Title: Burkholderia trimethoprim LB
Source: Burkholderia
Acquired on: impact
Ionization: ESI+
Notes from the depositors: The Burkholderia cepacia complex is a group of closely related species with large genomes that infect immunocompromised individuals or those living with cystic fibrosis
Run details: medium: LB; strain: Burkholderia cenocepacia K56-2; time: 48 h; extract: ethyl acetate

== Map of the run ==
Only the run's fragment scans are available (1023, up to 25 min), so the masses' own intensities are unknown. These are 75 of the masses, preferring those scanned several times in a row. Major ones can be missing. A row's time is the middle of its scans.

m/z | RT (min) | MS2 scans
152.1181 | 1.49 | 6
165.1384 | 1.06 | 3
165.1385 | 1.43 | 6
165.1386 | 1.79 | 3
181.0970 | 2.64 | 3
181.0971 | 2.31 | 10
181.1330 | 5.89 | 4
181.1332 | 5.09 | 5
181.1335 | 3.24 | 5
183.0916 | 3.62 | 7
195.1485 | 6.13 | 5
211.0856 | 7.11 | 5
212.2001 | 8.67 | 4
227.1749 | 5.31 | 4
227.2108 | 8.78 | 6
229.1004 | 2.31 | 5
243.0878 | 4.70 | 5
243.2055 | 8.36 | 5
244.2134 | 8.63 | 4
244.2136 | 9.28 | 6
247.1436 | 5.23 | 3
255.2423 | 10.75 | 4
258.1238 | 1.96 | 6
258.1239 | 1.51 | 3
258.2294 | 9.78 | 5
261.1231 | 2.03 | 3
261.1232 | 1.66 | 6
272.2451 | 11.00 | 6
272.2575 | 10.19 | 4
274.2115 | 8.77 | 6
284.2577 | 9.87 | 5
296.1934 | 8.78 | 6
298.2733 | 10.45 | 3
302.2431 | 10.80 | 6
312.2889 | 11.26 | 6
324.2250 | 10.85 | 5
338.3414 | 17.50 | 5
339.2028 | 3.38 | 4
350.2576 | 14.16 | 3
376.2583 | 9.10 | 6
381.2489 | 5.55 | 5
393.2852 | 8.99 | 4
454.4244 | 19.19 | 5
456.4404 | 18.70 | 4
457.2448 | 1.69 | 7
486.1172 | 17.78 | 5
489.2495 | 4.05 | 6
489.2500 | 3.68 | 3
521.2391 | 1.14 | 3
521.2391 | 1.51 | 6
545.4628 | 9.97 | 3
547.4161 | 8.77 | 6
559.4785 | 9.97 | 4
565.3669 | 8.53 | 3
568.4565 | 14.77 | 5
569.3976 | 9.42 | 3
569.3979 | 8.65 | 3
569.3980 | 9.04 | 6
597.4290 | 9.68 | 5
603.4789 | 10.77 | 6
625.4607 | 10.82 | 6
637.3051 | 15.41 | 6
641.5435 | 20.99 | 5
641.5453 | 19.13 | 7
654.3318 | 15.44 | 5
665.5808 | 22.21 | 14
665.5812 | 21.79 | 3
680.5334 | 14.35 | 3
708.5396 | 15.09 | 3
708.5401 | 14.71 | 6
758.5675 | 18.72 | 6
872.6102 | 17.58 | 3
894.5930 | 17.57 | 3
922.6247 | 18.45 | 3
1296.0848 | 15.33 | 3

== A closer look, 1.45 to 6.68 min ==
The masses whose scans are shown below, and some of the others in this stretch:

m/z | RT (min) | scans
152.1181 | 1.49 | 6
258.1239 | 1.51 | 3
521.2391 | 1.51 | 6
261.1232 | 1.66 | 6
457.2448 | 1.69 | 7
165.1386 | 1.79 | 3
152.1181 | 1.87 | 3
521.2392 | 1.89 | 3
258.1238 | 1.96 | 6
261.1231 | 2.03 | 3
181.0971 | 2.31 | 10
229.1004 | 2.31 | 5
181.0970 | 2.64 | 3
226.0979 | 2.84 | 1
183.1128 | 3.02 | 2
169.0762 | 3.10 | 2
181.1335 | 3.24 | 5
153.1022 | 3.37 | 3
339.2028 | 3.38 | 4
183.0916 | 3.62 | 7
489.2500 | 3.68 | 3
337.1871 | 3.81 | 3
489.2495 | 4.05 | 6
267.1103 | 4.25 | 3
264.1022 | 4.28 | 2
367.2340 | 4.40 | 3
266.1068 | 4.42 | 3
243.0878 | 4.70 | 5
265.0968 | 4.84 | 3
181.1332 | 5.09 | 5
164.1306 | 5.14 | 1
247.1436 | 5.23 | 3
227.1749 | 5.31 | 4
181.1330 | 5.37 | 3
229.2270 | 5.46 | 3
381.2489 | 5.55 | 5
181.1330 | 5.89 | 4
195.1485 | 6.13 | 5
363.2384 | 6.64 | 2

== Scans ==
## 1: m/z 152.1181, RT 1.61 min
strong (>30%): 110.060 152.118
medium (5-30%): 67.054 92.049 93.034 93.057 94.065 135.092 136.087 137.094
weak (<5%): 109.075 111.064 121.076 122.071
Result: C8H14N3+; most likely C8H13N3 as [M+H]+. No structure assigned.

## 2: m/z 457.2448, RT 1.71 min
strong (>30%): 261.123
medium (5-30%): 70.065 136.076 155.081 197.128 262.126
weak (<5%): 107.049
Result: [M+H]+ of C24H32N4O5; a weak lead is Mabetailiamide, CC(C)C1NC(=O)C2CCCN2C(=O)C(Cc2ccc(O)cc2)NC(=O)C2CCCN2C1=O or something close to it. Class: Carboxylic acids and derivatives.
Peak formulas, by exact mass: 70.065 C4H8N+ | 107.049 C7H7O+ | 136.076 C8H10NO+ | 155.081 C7H11N2O2+ | 197.128 C10H17N2O2+ | 261.123 C14H17N2O3+

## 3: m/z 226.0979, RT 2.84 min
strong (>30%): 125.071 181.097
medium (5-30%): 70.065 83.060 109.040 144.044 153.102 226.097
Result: Tentative composition C13H12N3O+. A better scan would help confirm this. Some main peaks are unassigned, so the spectrum may be mixed.

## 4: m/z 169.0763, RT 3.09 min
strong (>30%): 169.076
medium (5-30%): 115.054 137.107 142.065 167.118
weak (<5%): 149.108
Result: Tentatively Norharman, c1ccc2c(c1)[nH]c1cnccc12 (C11H8N2, [M+H]+). Class: Indoles and derivatives.
Ranked candidates for C11H8N2 [M+H]+: 0.54 Norharman, c1ccc2c(c1)[nH]c1cnccc12 | 0.04 5-Carboline, c1ccc2c(c1)[nH]c1ccncc12 | 0.42 none of these
Peak formulas, by exact mass: 115.054 C9H7+ (loss of C2H2N2) | 142.065 C10H8N+ (loss of HCN) | 169.076 C11H9N2+ precursor

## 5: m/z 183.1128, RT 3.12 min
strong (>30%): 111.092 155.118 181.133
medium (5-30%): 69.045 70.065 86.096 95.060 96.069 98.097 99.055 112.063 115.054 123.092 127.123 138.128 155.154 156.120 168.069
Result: C9H15N2O2+; most likely C9H14N2O2 as [M+H]+. No structure assigned.
Peak formulas, by exact mass: 69.045 C3H5N2+ | 70.065 C4H8N+ | 86.096 C5H12N+ (loss of C4H3NO2) | 95.060 C5H7N2+ (loss of C4H8O2) | 98.097 C6H12N+ (loss of C3H3NO2) | 99.055 C4H7N2O+ (loss of C5H8O) | 111.092 C6H11N2+ (loss of C3H4O2) | 123.092 C7H11N2+ (loss of C2H4O2) | 127.123 C7H15N2+ (loss of C2O2) | 155.118 C8H15N2O+ (loss of CO)

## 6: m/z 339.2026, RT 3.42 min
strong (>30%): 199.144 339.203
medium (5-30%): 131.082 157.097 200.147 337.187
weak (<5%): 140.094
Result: Tentative composition C16H27N4O4+. This ion alone may not settle the call.
Peak formulas, by exact mass: 131.082 C5H11N2O2+ | 157.097 C7H13N2O2+ | 199.144 C10H19N2O2+ | 339.203 C16H27N4O4+ precursor

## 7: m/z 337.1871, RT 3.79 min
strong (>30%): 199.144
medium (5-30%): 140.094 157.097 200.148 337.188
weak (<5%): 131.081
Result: Fragments with one fitting formula: 157.097 C7H13N2O2+. Formula candidates: C16H25N4O4+ 0.43.

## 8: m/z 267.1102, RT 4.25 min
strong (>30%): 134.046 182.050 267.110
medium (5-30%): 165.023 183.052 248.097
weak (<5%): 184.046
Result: Tentative composition C14H16N2NaO2+. A better scan would help confirm this.

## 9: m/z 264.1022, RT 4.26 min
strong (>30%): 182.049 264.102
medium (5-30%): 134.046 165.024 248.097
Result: Tentative composition C17H14NO2+. A better scan would help confirm this. Some main peaks are unassigned, so the spectrum may be mixed.

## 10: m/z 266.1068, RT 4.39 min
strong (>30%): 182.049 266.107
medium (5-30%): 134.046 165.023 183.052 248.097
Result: [M+H]+ of C11H15N5OS, probably CSc1nc(NCC=C(C)CO)c2[nH]cnc2n1. Class: Imidazopyrimidines.
Ranked candidates for C11H15N5OS [M+H]+: 0.73 CSc1nc(NCC=C(C)CO)c2[nH]cnc2n1 | 0.27 none of these
Peak formulas, by exact mass: 134.046 C5H4N5+ | 165.023 C6H5N4S+ (*c1nc(SC)nc2nc[nH]c12) | 182.049 C6H8N5S+ (*Nc1nc(SC)nc2nc[nH]c12) | 248.097 C11H14N5S+ (loss of H2O) | 266.107 C11H16N5OS+ precursor

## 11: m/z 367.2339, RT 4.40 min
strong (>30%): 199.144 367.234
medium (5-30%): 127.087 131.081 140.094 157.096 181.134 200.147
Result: Formula candidates: C18H31N4O4+ 0.63. Top candidate: [M+H]+ of C18H30N4O4. Under C18H31N4O4+: fragments: 199.144 C10H19N2O2+, 181.134 C10H17N2O+, 157.096 C7H13N2O2+, 131.081 C5H11N2O2+, 127.087 C6H11N2O+.

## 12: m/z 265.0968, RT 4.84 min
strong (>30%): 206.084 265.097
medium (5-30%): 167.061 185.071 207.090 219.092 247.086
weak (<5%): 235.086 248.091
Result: [M+H]+ of C16H12N2O2, probably Perlolyrine, OCc1ccc(-c2nccc3c2[nH]c2ccccc23)o1.
Ranked candidates for C16H12N2O2 [M+H]+: 0.74 Perlolyrine, OCc1ccc(-c2nccc3c2[nH]c2ccccc23)o1 | 0.26 none of these
Peak formulas, by exact mass: 167.061 C11H7N2+ (*c1nccc2c1[nH]c1ccccc12) | 185.071 C11H9N2O+ (loss of C5H4O) | 206.084 C14H10N2+• | 219.092 C15H11N2+ (loss of CH2O2) | 235.086 C15H11N2O+ (loss of CH2O) | 247.086 C16H11N2O+ (loss of H2O) | 265.097 C16H13N2O2+ precursor

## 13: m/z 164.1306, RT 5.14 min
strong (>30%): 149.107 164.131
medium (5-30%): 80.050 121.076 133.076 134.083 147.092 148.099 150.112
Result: Fragments with one fitting formula: 149.107 C9H13N2+, 121.076 C7H9N2+.

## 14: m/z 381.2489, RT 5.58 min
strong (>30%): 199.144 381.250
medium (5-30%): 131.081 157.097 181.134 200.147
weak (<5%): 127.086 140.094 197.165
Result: Tentative composition C19H33N4O4+.
Peak formulas, by exact mass: 127.086 C6H11N2O+ | 131.081 C5H11N2O2+ | 157.097 C7H13N2O2+ | 181.134 C10H17N2O+ | 197.165 C11H21N2O+ | 199.144 C10H19N2O2+ | 381.250 C19H33N4O4+ precursor

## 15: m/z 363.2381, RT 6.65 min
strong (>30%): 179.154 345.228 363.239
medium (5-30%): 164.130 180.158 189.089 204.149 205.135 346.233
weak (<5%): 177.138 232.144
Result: Tentative composition C19H31N4O3+.
Peak formulas, by exact mass: 164.130 C10H16N2+• | 177.138 C11H17N2+ | 179.154 C11H19N2+ | 204.149 C12H18N3+ | 232.144 C13H18N3O+ | 345.228 C19H29N4O2+ (loss of H2O) | 363.239 C19H31N4O3+ precursor

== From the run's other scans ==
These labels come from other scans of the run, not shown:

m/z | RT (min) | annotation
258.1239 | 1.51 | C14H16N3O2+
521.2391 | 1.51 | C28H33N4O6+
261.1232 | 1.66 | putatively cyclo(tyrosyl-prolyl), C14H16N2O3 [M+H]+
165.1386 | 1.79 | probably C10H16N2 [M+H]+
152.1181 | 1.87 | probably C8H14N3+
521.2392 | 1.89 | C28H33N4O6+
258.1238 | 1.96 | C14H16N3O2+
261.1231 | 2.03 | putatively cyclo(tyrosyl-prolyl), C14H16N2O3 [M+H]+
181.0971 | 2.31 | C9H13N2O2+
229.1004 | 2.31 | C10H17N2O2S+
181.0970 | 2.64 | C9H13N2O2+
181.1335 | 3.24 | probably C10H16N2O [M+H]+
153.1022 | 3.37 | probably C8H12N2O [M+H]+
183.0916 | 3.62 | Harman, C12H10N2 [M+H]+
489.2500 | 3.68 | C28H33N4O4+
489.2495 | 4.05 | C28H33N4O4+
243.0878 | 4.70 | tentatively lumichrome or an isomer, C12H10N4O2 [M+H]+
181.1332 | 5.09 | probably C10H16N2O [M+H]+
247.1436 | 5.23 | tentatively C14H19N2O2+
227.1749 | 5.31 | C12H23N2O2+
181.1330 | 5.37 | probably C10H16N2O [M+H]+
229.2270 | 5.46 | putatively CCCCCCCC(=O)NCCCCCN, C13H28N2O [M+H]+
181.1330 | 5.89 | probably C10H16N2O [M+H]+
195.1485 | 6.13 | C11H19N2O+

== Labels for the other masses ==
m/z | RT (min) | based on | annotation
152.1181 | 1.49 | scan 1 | probably C8H13N3 [M+H]+
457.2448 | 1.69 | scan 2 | tentatively Mabetailiamide or an isomer, C24H32N4O5 [M+H]+
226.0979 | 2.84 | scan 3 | tentatively C13H12N3O+ (the spectrum may be mixed)
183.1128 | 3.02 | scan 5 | probably C9H14N2O2 [M+H]+
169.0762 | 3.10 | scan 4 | tentatively Norharman, C11H8N2 [M+H]+
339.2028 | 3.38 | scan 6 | tentatively C16H27N4O4+
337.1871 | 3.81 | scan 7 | unlabelled
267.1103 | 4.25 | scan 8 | tentatively C14H16N2NaO2+
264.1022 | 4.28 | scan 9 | tentatively C17H14NO2+ (the spectrum may be mixed)
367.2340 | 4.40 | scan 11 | unlabelled
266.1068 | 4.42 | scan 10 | likely CSc1nc(NCC=C(C)CO)c2[nH]cnc2n1, C11H15N5OS [M+H]+
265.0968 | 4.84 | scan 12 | likely Perlolyrine, C16H12N2O2 [M+H]+
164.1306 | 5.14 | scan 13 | unlabelled
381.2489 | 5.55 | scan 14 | tentatively C19H33N4O4+
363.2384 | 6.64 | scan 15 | tentatively C19H31N4O3+